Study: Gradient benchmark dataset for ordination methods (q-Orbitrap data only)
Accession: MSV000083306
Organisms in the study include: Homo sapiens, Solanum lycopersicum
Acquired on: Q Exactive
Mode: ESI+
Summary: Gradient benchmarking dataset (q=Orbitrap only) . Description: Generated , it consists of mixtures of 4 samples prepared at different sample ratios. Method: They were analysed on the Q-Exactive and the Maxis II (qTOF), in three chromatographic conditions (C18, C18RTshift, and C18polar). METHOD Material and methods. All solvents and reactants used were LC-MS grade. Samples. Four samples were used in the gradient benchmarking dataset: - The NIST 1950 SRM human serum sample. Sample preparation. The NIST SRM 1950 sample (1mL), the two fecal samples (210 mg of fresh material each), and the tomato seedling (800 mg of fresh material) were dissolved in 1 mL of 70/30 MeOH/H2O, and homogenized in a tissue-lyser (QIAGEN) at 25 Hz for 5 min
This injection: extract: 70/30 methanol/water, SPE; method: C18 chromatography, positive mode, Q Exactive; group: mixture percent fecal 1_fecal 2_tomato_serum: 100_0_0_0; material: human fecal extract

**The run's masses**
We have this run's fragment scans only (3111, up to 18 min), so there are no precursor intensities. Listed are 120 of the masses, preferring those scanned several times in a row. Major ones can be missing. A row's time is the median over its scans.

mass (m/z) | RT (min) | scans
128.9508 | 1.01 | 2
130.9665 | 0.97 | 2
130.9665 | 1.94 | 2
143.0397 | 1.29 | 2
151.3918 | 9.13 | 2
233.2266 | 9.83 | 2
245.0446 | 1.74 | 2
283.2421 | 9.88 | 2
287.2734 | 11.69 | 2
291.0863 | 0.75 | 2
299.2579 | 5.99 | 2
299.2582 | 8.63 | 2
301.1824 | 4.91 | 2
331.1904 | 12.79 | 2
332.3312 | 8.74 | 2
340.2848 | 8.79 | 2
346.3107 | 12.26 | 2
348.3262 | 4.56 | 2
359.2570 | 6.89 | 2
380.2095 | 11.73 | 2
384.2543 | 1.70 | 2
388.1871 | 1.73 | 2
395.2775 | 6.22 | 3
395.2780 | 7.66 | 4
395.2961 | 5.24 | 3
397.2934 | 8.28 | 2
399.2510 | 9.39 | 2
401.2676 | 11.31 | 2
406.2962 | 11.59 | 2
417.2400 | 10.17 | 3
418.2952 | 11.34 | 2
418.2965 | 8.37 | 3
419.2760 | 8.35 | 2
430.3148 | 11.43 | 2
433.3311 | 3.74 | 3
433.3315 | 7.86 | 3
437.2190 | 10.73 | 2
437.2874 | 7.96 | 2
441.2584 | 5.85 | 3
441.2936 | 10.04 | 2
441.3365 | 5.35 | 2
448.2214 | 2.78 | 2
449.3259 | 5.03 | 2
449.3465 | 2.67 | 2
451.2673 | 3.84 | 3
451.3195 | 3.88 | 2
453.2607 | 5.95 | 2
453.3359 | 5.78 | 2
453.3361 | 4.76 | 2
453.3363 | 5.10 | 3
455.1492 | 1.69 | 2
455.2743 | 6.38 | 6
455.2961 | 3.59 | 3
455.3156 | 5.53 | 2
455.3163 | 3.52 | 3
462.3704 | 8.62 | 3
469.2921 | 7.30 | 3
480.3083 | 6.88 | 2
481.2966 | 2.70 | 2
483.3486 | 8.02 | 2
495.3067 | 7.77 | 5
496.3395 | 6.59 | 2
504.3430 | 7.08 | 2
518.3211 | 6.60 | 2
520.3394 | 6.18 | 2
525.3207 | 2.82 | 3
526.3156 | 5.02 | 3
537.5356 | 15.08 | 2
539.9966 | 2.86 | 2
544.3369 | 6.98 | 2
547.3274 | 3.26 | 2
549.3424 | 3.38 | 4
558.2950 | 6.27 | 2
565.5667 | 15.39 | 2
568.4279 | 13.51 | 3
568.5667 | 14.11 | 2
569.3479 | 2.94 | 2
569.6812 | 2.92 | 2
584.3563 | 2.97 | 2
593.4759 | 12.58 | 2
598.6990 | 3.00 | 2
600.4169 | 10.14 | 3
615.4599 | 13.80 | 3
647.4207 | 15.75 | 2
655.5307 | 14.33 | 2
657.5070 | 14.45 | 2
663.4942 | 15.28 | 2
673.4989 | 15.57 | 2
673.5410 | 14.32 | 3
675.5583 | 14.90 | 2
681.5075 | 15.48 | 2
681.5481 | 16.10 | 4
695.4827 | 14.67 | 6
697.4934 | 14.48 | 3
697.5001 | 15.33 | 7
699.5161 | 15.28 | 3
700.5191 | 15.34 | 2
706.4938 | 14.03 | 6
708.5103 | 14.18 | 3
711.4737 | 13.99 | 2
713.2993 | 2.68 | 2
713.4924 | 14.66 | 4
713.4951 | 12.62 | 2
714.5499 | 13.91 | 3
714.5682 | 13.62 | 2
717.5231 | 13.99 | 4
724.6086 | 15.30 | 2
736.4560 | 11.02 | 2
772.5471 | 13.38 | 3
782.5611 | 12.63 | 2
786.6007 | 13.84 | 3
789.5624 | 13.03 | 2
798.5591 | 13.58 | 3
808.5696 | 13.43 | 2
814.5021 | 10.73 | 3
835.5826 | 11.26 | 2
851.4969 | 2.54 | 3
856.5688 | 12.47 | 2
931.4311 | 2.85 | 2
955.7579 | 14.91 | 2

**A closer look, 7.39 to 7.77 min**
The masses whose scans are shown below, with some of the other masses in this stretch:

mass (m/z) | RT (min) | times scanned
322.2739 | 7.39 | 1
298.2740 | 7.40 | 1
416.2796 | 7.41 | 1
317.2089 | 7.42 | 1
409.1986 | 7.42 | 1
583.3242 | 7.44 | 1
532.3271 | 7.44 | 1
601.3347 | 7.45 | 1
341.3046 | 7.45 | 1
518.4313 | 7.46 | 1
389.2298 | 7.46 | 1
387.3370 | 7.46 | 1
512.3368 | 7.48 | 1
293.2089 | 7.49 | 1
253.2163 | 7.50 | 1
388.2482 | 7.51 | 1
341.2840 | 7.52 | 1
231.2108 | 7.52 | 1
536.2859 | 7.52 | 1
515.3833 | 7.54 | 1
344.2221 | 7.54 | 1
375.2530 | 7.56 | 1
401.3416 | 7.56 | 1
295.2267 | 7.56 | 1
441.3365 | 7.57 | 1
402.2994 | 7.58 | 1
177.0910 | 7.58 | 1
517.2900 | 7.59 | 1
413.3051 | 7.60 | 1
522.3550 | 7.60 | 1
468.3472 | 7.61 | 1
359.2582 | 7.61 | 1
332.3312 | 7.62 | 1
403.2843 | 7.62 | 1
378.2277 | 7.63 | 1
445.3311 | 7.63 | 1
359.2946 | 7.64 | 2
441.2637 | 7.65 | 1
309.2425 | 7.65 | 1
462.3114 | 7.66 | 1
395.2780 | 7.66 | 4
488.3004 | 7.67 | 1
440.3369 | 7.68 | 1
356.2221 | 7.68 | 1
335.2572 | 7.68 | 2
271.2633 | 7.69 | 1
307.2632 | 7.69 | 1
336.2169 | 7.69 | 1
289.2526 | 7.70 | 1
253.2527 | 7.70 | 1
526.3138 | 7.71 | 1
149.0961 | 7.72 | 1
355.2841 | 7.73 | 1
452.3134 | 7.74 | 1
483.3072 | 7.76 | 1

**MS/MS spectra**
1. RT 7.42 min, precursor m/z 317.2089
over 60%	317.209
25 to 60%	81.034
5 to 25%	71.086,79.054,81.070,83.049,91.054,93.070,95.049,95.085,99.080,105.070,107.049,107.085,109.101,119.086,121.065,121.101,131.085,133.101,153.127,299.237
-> C18H30NaO3+; most likely C18H30O3 as [M+Na]+. No structure assigned.
Assigned peaks:
  m/z 317.209 C18H30NaO3+ (precursor)
  m/z 153.127 C10H17O+
  m/z 131.085 C10H11+
  m/z 121.065 C8H9O+
  m/z 119.086 C9H11+
  m/z 109.101 C8H13+
  m/z 107.085 C8H11+
  m/z 107.049 C7H7O+
  m/z 105.070 C8H9+
  m/z 99.080 C6H11O+
  m/z 95.085 C7H11+
  m/z 95.049 C6H7O+
  m/z 93.070 C7H9+
  m/z 91.054 C7H7+
  m/z 83.049 C5H7O+
  m/z 81.070 C6H9+
  m/z 81.034 C5H5O+
  m/z 79.054 C6H7+
  m/z 71.086 C5H11+

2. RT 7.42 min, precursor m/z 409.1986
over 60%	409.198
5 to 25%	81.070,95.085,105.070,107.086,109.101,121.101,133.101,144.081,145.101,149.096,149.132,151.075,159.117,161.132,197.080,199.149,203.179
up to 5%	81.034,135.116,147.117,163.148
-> Fragments with one fitting formula: 163.148 C12H19+, 161.132 C12H17+, 159.117 C12H15+, 151.075 C9H11O2+, 149.132 C11H17+, 149.096 C10H13O+, 147.117 C11H15+, 145.101 C11H13+, 144.081 C10H10N+, 109.101 C8H13+, 107.086 C8H11+, 105.070 C8H9+, 95.085 C7H11+, 81.070 C6H9+, 81.034 C5H5O+.

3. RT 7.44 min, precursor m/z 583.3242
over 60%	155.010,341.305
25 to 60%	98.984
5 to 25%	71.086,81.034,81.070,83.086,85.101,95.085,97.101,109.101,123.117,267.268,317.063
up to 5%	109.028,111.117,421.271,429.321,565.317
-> Probably LPI 18:0, C27H53O12P, as [M+H-H2O]+.
Assigned peaks:
  m/z 429.321 C24H45O6+
  m/z 421.271 C21H42O6P+
  m/z 341.305 C21H41O3+
  m/z 317.063 C9H18O10P+
  m/z 267.268 C18H35O+
  m/z 155.010 C3H8O5P+
  m/z 109.101 C8H13+
  m/z 109.028 C6H5O2+
  m/z 98.984 H4O4P+
  m/z 97.101 C7H13+
  m/z 95.085 C7H11+
  m/z 85.101 C6H13+
  m/z 83.086 C6H11+
  m/z 81.070 C6H9+
  m/z 81.034 C5H5O+
  m/z 71.086 C5H11+

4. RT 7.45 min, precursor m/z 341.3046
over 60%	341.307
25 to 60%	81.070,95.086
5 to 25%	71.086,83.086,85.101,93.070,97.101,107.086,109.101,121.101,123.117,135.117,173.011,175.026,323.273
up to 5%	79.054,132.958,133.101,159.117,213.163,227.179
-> Tentative formulas, best first: C21H41O3+ 0.54. Assuming C21H41O3+: assigned ions: 159.117 C12H15+, 109.101 C8H13+, 107.086 C8H11+, 97.101 C7H13+, 95.086 C7H11+, 93.070 C7H9+, 85.101 C6H13+, 83.086 C6H11+, 81.070 C6H9+, 79.054 C6H7+, 71.086 C5H11+.

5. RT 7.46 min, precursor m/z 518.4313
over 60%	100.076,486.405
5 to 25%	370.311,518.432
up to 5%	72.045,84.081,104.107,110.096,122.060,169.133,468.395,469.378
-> C31H56N3O3+; most likely C31H55N3O3 as [M+H]+. No structure assigned.
Assigned peaks:
  m/z 518.432 C31H56N3O3+ (precursor)
  m/z 486.405 C30H52N3O2+ (CH4O lost)
  m/z 468.395 C30H50N3O+
  m/z 370.311 C25H40NO+
  m/z 100.076 C5H10NO+

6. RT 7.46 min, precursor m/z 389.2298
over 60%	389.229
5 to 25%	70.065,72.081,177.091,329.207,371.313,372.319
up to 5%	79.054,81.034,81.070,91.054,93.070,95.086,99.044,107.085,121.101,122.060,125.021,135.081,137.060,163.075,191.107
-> Precursor loses C2H4O2 to 329.207. Fragments with one fitting formula: 137.060 C8H9O2+, 135.081 C9H11O+, 122.060 C7H8NO+, 107.085 C8H11+, 99.044 C5H7O2+, 95.086 C7H11+, 93.070 C7H9+, 91.054 C7H7+, 81.070 C6H9+, 81.034 C5H5O+, 79.054 C6H7+, 72.081 C4H10N+, 70.065 C4H8N+. Commonly read as 70.065 (proline immonium), though other structures fit.

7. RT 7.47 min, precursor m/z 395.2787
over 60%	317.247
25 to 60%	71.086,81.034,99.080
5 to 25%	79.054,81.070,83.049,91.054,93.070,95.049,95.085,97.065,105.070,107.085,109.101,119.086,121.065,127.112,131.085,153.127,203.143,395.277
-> Best ion formula, uncertain: C23H39O5+. This ion alone may not settle the call.
Assigned peaks:
  m/z 395.277 C23H39O5+ (precursor)
  m/z 317.247 C21H33O2+ (C2H6O3 lost)
  m/z 203.143 C14H19O+
  m/z 153.127 C10H17O+
  m/z 131.085 C10H11+
  m/z 127.112 C8H15O+
  m/z 121.065 C8H9O+
  m/z 119.086 C9H11+
  m/z 109.101 C8H13+
  m/z 107.085 C8H11+
  m/z 105.070 C8H9+
  m/z 99.080 C6H11O+
  m/z 97.065 C6H9O+
  m/z 95.085 C7H11+
  m/z 95.049 C6H7O+
  m/z 93.070 C7H9+
  m/z 91.054 C7H7+
  m/z 83.049 C5H7O+
  m/z 81.070 C6H9+
  m/z 81.034 C5H5O+
  m/z 79.054 C6H7+
  m/z 71.086 C5H11+

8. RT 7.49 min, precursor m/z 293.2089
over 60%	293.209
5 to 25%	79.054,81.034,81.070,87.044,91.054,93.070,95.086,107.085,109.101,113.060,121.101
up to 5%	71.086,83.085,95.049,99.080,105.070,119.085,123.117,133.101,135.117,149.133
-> Best ion formula, uncertain: C16H30NaO3+. This ion alone may not settle the call.
Assigned peaks:
  m/z 293.209 C16H30NaO3+ (precursor)
  m/z 149.133 C11H17+
  m/z 119.085 C9H11+
  m/z 113.060 C6H9O2+
  m/z 109.101 C8H13+
  m/z 107.085 C8H11+
  m/z 105.070 C8H9+
  m/z 99.080 C6H11O+
  m/z 95.086 C7H11+
  m/z 95.049 C6H7O+
  m/z 93.070 C7H9+
  m/z 91.054 C7H7+
  m/z 87.044 C4H7O2+
  m/z 83.085 C6H11+
  m/z 81.070 C6H9+
  m/z 81.034 C5H5O+
  m/z 79.054 C6H7+
  m/z 71.086 C5H11+

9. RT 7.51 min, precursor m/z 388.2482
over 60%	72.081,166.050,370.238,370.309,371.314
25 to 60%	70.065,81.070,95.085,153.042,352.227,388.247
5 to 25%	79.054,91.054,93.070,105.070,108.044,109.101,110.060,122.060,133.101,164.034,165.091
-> Best ion formula, uncertain: C23H34NO4+.
Assigned peaks:
  m/z 388.247 C23H34NO4+ (precursor)
  m/z 370.238 C23H32NO3+ (H2O lost)
  m/z 352.227 C23H30NO2+ (2 H2O lost)
  m/z 166.050 C8H8NO3+
  m/z 165.091 C10H13O2+
  m/z 164.034 C8H6NO3+
  m/z 153.042 C7H7NO3+•
  m/z 122.060 C7H8NO+
  m/z 110.060 C6H8NO+
  m/z 109.101 C8H13+
  m/z 108.044 C6H6NO+
  m/z 105.070 C8H9+
  m/z 95.085 C7H11+
  m/z 93.070 C7H9+
  m/z 91.054 C7H7+
  m/z 81.070 C6H9+
  m/z 79.054 C6H7+
  m/z 72.081 C4H10N+
  m/z 70.065 C4H8N+

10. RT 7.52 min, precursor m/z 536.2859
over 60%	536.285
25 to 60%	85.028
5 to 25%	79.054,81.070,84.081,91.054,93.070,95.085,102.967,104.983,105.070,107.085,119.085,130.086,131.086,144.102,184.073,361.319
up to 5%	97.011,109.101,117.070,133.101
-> Tentative formulas, best first: C29H46NO4S2+ 0.24. Fragments with one fitting formula: 144.102 C7H14NO2+, 131.086 C10H11+, 130.086 C6H12NO2+, 119.085 C9H11+, 117.070 C9H9+, 109.101 C8H13+, 107.085 C8H11+, 105.070 C8H9+, 95.085 C7H11+, 93.070 C7H9+, 91.054 C7H7+, 85.028 C4H5O2+, 84.081 C5H10N+, 81.070 C6H9+, 79.054 C6H7+. Commonly read as 91.054 (benzyl or tropylium), 84.081 (lysine or pipecolate immonium), though other structures fit.

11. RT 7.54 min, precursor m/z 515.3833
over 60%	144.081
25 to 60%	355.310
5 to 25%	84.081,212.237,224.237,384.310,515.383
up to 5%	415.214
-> Tentative formulas, best first: C31H51N2O4+ 0.35. Fragments with one fitting formula: 144.081 C10H10N+, 84.081 C5H10N+.

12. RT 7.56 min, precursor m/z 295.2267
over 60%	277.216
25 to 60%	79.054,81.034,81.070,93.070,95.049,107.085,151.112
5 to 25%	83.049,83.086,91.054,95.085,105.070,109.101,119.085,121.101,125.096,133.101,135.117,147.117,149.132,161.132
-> C18H31O3+; most likely C18H30O3 as [M+H]+. No structure assigned.
Assigned peaks:
  m/z 277.216 C18H29O2+ (H2O lost)
  m/z 161.132 C12H17+
  m/z 151.112 C10H15O+
  m/z 149.132 C11H17+
  m/z 147.117 C11H15+
  m/z 125.096 C8H13O+
  m/z 119.085 C9H11+
  m/z 109.101 C8H13+
  m/z 107.085 C8H11+
  m/z 105.070 C8H9+
  m/z 95.085 C7H11+
  m/z 95.049 C6H7O+
  m/z 93.070 C7H9+
  m/z 91.054 C7H7+
  m/z 83.086 C6H11+
  m/z 83.049 C5H7O+
  m/z 81.070 C6H9+
  m/z 81.034 C5H5O+
  m/z 79.054 C6H7+

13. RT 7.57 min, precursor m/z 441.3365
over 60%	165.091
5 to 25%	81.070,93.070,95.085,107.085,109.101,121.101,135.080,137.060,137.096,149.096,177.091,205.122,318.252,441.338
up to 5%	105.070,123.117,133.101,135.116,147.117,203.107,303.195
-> Tentatively 13'-hydroxy-alpha-tocotrienol, CC(=CCCC(C)=CCCC(C)=CCCC1(C)CCc2c(C)c(O)c(C)c(C)c2O1)CO or a related isomer (C29H44O3, [M+H]+). Likely class: Prenol lipids.
Assigned peaks:
  m/z 441.338 C29H45O3+ (precursor)
  m/z 303.195 C19H27O3+
  m/z 205.122 C13H17O2+
  m/z 203.107 C13H15O2+
  m/z 177.091 C11H13O2+
  m/z 165.091 C10H13O2+
  m/z 149.096 C10H13O+
  m/z 147.117 C11H15+
  m/z 137.096 C9H13O+
  m/z 137.060 C8H9O2+
  m/z 135.080 C9H11O+
  m/z 109.101 C8H13+
  m/z 107.085 C8H11+
  m/z 95.085 C7H11+
  m/z 93.070 C7H9+
  m/z 81.070 C6H9+
Candidates for C29H44O3 [M+H]+, with the chance of each:
  13'-hydroxy-alpha-tocotrienol, CC(=CCCC(C)=CCCC(C)=CCCC1(C)CCc2c(C)c(O)c(C)c(C)c2O1)CO (18%)
  Vatiquinone, CC(C)=CCCC(C)=CCCC(C)=CCCC(C)(O)CCC1=C(C)C(=O)C(C)=C(C)C1=O (6%)
  other (76%)

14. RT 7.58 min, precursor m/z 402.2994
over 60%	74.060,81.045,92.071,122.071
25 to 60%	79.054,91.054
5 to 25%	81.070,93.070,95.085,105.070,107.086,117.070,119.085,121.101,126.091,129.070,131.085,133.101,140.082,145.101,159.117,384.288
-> Precursor loses H2O to 384.288. Fragments with one fitting formula: 159.117 C12H15+, 145.101 C11H13+, 140.082 C6H10N3O+, 131.085 C10H11+, 129.070 C10H9+, 126.091 C7H12NO+, 122.071 C6H8N3+, 119.085 C9H11+, 117.070 C9H9+, 107.086 C8H11+, 105.070 C8H9+, 95.085 C7H11+, 93.070 C7H9+, 92.071 C3H10NO2+, 91.054 C7H7+, 81.070 C6H9+, 81.045 C4H5N2+, 79.054 C6H7+, 74.060 C3H8NO+. Commonly read as 91.054 (benzyl or tropylium), though other structures fit.

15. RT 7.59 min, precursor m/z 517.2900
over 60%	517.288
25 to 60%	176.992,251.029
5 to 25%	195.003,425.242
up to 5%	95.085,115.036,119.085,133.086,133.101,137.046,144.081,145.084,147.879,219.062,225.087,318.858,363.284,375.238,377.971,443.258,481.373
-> C24H47NaO8P+; most likely C24H47O8P as [M+Na]+. No structure assigned. Likely class: Glycerophospholipids.
Assigned peaks:
  m/z 517.288 C24H47NaO8P+ (precursor)
  m/z 425.242 C21H39NaO5P+ (C3H8O3 lost)
  m/z 251.029 C6H13NaO7P+
  m/z 195.003 C3H9NaO6P+
  m/z 176.992 C3H7NaO5P+
  m/z 95.085 C7H11+

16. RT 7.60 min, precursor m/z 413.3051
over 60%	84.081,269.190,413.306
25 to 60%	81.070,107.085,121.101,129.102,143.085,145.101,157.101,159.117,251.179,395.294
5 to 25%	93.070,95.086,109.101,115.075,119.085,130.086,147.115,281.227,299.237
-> Precursor loses H2O to 395.294. Fragments with one fitting formula: 159.117 C12H15+, 157.101 C12H13+, 145.101 C11H13+, 143.085 C11H11+, 130.086 C6H12NO2+, 129.102 C6H13N2O+, 119.085 C9H11+, 115.075 C6H11O2+, 109.101 C8H13+, 107.085 C8H11+, 95.086 C7H11+, 93.070 C7H9+, 84.081 C5H10N+, 81.070 C6H9+. Commonly read as 84.081 (lysine or pipecolate immonium), though other structures fit.

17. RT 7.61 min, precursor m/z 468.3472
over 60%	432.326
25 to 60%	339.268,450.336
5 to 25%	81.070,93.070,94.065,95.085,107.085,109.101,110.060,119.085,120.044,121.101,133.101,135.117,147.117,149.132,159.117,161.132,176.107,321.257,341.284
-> Tentatively CC(CCC(=O)Nc1ccccc1)C1CCC2C3CCC4CC(O)CCC4(C)C3CC(O)C12C or a related isomer (C30H45NO3, [M+H]+).
Assigned peaks:
  m/z 450.336 C30H44NO2+ (H2O lost)
  m/z 432.326 C30H42NO+ (2 H2O lost)
  m/z 341.284 C24H37O+
  m/z 339.268 C24H35O+
  m/z 321.257 C24H33+
  m/z 176.107 C11H14NO+
  m/z 161.132 C12H17+
  m/z 159.117 C12H15+
  m/z 149.132 C11H17+
  m/z 147.117 C11H15+
  m/z 120.044 C7H6NO+
  m/z 119.085 C9H11+
  m/z 110.060 C6H8NO+
  m/z 109.101 C8H13+
  m/z 107.085 C8H11+
  m/z 95.085 C7H11+
  m/z 94.065 C6H8N+
  m/z 93.070 C7H9+
  m/z 81.070 C6H9+
Candidates for C30H45NO3 [M+H]+, with the chance of each:
  CC(CCC(=O)Nc1ccccc1)C1CCC2C3CCC4CC(O)CCC4(C)C3CC(O)C12C (33%)
  other (67%)

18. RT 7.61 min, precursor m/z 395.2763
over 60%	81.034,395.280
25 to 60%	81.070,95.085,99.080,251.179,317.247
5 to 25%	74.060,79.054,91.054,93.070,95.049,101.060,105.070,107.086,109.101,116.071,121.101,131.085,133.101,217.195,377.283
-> Fragments with one fitting formula: 131.085 C10H11+, 116.071 C5H10NO2+, 109.101 C8H13+, 107.086 C8H11+, 105.070 C8H9+, 101.060 C5H9O2+, 99.080 C6H11O+, 95.085 C7H11+, 95.049 C6H7O+, 93.070 C7H9+, 91.054 C7H7+, 81.070 C6H9+, 81.034 C5H5O+, 79.054 C6H7+, 74.060 C3H8NO+. Commonly read as 91.054 (benzyl or tropylium), though other structures fit.

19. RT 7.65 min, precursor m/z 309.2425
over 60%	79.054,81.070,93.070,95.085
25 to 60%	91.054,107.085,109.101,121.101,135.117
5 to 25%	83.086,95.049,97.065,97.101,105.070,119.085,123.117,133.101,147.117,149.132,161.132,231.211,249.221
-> A weak lead: MG 16:2, C19H34O4, [M+H-H2O]+.
Assigned peaks:
  m/z 249.221 C17H29O+ (C2H4O2 lost)
  m/z 231.211 C17H27+ (C2H6O3 lost)
  m/z 161.132 C12H17+
  m/z 149.132 C11H17+
  m/z 147.117 C11H15+
  m/z 119.085 C9H11+
  m/z 109.101 C8H13+
  m/z 107.085 C8H11+
  m/z 105.070 C8H9+
  m/z 97.101 C7H13+
  m/z 97.065 C6H9O+
  m/z 95.085 C7H11+
  m/z 95.049 C6H7O+
  m/z 93.070 C7H9+
  m/z 91.054 C7H7+
  m/z 83.086 C6H11+
  m/z 81.070 C6H9+
  m/z 79.054 C6H7+

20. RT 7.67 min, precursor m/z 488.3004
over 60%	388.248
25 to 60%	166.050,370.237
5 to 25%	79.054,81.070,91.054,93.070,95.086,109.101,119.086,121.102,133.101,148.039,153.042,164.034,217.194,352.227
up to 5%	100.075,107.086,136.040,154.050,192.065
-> C28H42NO6+; most likely C28H41NO6 as [M+H]+. No structure assigned.
Assigned peaks:
  m/z 388.248 C23H34NO4+
  m/z 370.237 C23H32NO3+
  m/z 352.227 C23H30NO2+
  m/z 217.194 C16H25+
  m/z 192.065 C10H10NO3+
  m/z 166.050 C8H8NO3+
  m/z 164.034 C8H6NO3+
  m/z 154.050 C7H8NO3+
  m/z 153.042 C7H7NO3+•
  m/z 148.039 C8H6NO2+
  m/z 136.040 C7H6NO2+
  m/z 119.086 C9H11+
  m/z 109.101 C8H13+
  m/z 107.086 C8H11+
  m/z 100.075 C5H10NO+
  m/z 95.086 C7H11+
  m/z 93.070 C7H9+
  m/z 91.054 C7H7+
  m/z 81.070 C6H9+
  m/z 79.054 C6H7+

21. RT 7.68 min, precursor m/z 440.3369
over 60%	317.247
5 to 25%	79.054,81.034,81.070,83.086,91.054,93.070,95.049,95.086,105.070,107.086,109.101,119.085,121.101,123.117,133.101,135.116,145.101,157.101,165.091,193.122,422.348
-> Best ion formula, uncertain: C25H46NO5+. This ion alone may not settle the call.

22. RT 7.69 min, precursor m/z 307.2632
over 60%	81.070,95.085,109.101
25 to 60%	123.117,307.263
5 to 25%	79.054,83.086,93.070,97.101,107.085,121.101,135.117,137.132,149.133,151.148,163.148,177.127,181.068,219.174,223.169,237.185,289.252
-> C20H35O2+; most likely C20H34O2 as [M+H]+. No structure assigned.
Assigned peaks:
  m/z 307.263 C20H35O2+ (precursor)
  m/z 289.252 C20H33O+ (H2O lost)
  m/z 237.185 C15H25O2+ (C5H10 lost)
  m/z 223.169 C14H23O2+ (C6H12 lost)
  m/z 219.174 C15H23O+ (C5H12O lost)
  m/z 177.127 C12H17O+
  m/z 163.148 C12H19+
  m/z 151.148 C11H19+
  m/z 149.133 C11H17+
  m/z 137.132 C10H17+
  m/z 109.101 C8H13+
  m/z 107.085 C8H11+
  m/z 97.101 C7H13+
  m/z 95.085 C7H11+
  m/z 93.070 C7H9+
  m/z 83.086 C6H11+
  m/z 81.070 C6H9+
  m/z 79.054 C6H7+

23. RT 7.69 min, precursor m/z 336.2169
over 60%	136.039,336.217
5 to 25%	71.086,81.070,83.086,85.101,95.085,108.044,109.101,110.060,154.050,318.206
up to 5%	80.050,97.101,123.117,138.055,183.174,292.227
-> Tentatively 5-(dodecanoylamino)-2-hydroxybenzoic acid, CCCCCCCCCCCC(=O)Nc1ccc(O)c(C(=O)O)c1 or a related isomer (C19H29NO4, [M+H]+).
Assigned peaks:
  m/z 336.217 C19H30NO4+ (precursor)
  m/z 318.206 C19H28NO3+ (H2O lost)
  m/z 183.174 C12H23O+
  m/z 154.050 C7H8NO3+
  m/z 136.039 C7H6NO2+
  m/z 110.060 C6H8NO+
  m/z 109.101 C8H13+
  m/z 108.044 C6H6NO+
  m/z 95.085 C7H11+
  m/z 85.101 C6H13+
  m/z 83.086 C6H11+
  m/z 81.070 C6H9+
  m/z 71.086 C5H11+
Candidates for C19H29NO4 [M+H]+, with the chance of each:
  5-(dodecanoylamino)-2-hydroxybenzoic acid, CCCCCCCCCCCC(=O)Nc1ccc(O)c(C(=O)O)c1 (38%)
  other (62%)

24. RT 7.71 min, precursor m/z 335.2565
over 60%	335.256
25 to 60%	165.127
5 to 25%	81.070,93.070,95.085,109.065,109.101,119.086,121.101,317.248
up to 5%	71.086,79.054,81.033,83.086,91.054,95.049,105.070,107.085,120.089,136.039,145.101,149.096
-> C21H35O3+; most likely C21H34O3 as [M+H]+. No structure assigned.
Assigned peaks:
  m/z 335.256 C21H35O3+ (precursor)
  m/z 317.248 C21H33O2+ (H2O lost)
  m/z 165.127 C11H17O+
  m/z 149.096 C10H13O+
  m/z 145.101 C11H13+
  m/z 119.086 C9H11+
  m/z 109.101 C8H13+
  m/z 109.065 C7H9O+
  m/z 107.085 C8H11+
  m/z 105.070 C8H9+
  m/z 95.085 C7H11+
  m/z 95.049 C6H7O+
  m/z 93.070 C7H9+
  m/z 91.054 C7H7+
  m/z 83.086 C6H11+
  m/z 81.070 C6H9+
  m/z 81.033 C5H5O+
  m/z 79.054 C6H7+
  m/z 71.086 C5H11+

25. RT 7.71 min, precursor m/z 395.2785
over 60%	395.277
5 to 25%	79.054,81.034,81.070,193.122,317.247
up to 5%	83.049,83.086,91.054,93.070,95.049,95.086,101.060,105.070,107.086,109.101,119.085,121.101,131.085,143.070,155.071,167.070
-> Tentative formulas, best first: C23H39O5+ 0.76. Assuming C23H39O5+: fragments: 317.247 C21H33O2+, 193.122 C12H17O2+, 167.070 C9H11O3+, 155.071 C8H11O3+, 143.070 C7H11O3+, 131.085 C10H11+, 119.085 C9H11+, 109.101 C8H13+, 107.086 C8H11+, 105.070 C8H9+, 101.060 C5H9O2+, 95.086 C7H11+, 95.049 C6H7O+, 93.070 C7H9+, 91.054 C7H7+, 83.086 C6H11+, 83.049 C5H7O+, 81.070 C6H9+, 81.034 C5H5O+, 79.054 C6H7+.

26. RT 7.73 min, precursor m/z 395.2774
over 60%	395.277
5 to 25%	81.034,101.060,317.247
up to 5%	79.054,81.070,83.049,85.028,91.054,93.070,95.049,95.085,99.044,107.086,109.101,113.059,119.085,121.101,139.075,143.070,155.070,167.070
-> Fragments with one fitting formula: 155.070 C8H11O3+, 143.070 C7H11O3+, 119.085 C9H11+, 113.059 C6H9O2+, 109.101 C8H13+, 107.086 C8H11+, 101.060 C5H9O2+, 99.044 C5H7O2+, 95.085 C7H11+, 95.049 C6H7O+, 93.070 C7H9+, 91.054 C7H7+, 85.028 C4H5O2+, 83.049 C5H7O+, 81.070 C6H9+, 81.034 C5H5O+, 79.054 C6H7+. Commonly read as 91.054 (benzyl or tropylium), though other structures fit.

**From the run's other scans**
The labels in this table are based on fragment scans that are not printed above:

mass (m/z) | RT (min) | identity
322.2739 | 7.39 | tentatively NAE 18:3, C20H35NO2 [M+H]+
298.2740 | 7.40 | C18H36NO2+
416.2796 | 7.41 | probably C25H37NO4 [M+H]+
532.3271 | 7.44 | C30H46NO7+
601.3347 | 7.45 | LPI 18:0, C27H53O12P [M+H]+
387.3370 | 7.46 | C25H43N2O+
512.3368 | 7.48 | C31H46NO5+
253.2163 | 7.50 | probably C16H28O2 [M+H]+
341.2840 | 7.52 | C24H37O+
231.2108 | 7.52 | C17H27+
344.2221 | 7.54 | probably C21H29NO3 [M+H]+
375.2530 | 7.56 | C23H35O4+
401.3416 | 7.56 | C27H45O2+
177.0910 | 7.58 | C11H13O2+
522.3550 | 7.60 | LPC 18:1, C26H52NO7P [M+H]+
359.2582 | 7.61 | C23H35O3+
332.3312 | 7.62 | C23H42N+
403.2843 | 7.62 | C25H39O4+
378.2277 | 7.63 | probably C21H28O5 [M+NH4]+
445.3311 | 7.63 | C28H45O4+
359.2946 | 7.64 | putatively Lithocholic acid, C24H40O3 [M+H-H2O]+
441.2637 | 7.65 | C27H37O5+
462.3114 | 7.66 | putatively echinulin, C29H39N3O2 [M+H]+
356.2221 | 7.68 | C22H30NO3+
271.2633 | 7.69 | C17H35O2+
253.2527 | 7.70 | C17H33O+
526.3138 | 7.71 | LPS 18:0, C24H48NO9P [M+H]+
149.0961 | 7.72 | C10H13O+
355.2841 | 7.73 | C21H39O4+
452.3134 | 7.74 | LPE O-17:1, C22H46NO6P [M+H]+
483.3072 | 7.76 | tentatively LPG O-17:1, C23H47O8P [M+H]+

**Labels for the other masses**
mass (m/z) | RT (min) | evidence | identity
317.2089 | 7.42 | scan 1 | probably C18H30O3 [M+Na]+
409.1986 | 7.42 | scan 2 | unassigned
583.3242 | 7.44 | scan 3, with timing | probably [M+H-H2O]+ of the molecule that gives 601.3347 (LPI 18:0)
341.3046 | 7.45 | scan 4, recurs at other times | unassigned (perhaps background, or a peak's tail)
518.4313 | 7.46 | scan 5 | probably C31H55N3O3 [M+H]+
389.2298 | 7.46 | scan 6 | unassigned
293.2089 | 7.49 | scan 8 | tentatively C16H30NaO3+
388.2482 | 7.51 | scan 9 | tentatively C23H34NO4+
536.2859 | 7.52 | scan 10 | unassigned
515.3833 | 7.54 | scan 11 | unassigned
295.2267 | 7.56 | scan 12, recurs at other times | probably C18H30O3 [M+H]+ (perhaps background, or a peak's tail)
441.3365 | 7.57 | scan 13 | tentatively 13'-hydroxy-alpha-tocotrienol or an isomer, C29H44O3 [M+H]+
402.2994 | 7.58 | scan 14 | unassigned
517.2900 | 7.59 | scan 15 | probably C24H47O8P [M+Na]+
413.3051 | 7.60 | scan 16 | unassigned
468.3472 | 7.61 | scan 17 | tentatively CC(CCC(=O)Nc1ccccc1)C1CCC2C3CCC4CC(O)CCC4(C)C3CC(O)C12C or an isomer, C30H45NO3 [M+H]+
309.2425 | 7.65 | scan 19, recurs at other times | tentatively MG 16:2, C19H34O4 [M+H-H2O]+ (perhaps background, or a peak's tail)
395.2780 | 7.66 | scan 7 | tentatively C23H39O5+
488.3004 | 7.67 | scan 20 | probably C28H41NO6 [M+H]+
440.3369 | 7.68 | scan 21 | tentatively C25H46NO5+
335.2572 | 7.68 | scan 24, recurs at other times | probably C21H34O3 [M+H]+ (perhaps background, or a peak's tail)
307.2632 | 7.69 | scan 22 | probably C20H34O2 [M+H]+
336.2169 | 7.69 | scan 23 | tentatively 5-(dodecanoylamino)-2-hydroxybenzoic acid or an isomer, C19H29NO4 [M+H]+
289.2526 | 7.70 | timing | probably [M+H-H2O]+ of the molecule that gives 307.2632 (C20H34O2)

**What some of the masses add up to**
- At 7.45 min, 2 masses probably come from one molecule, LPI 18:0 (C27H53O12P): 601.3347 [M+H]+ and 583.3242 [M+H-H2O]+.
- At 7.69 min, 2 masses probably come from one molecule, C20H34O2: 307.2632 [M+H]+ and 289.2526 [M+H-H2O]+.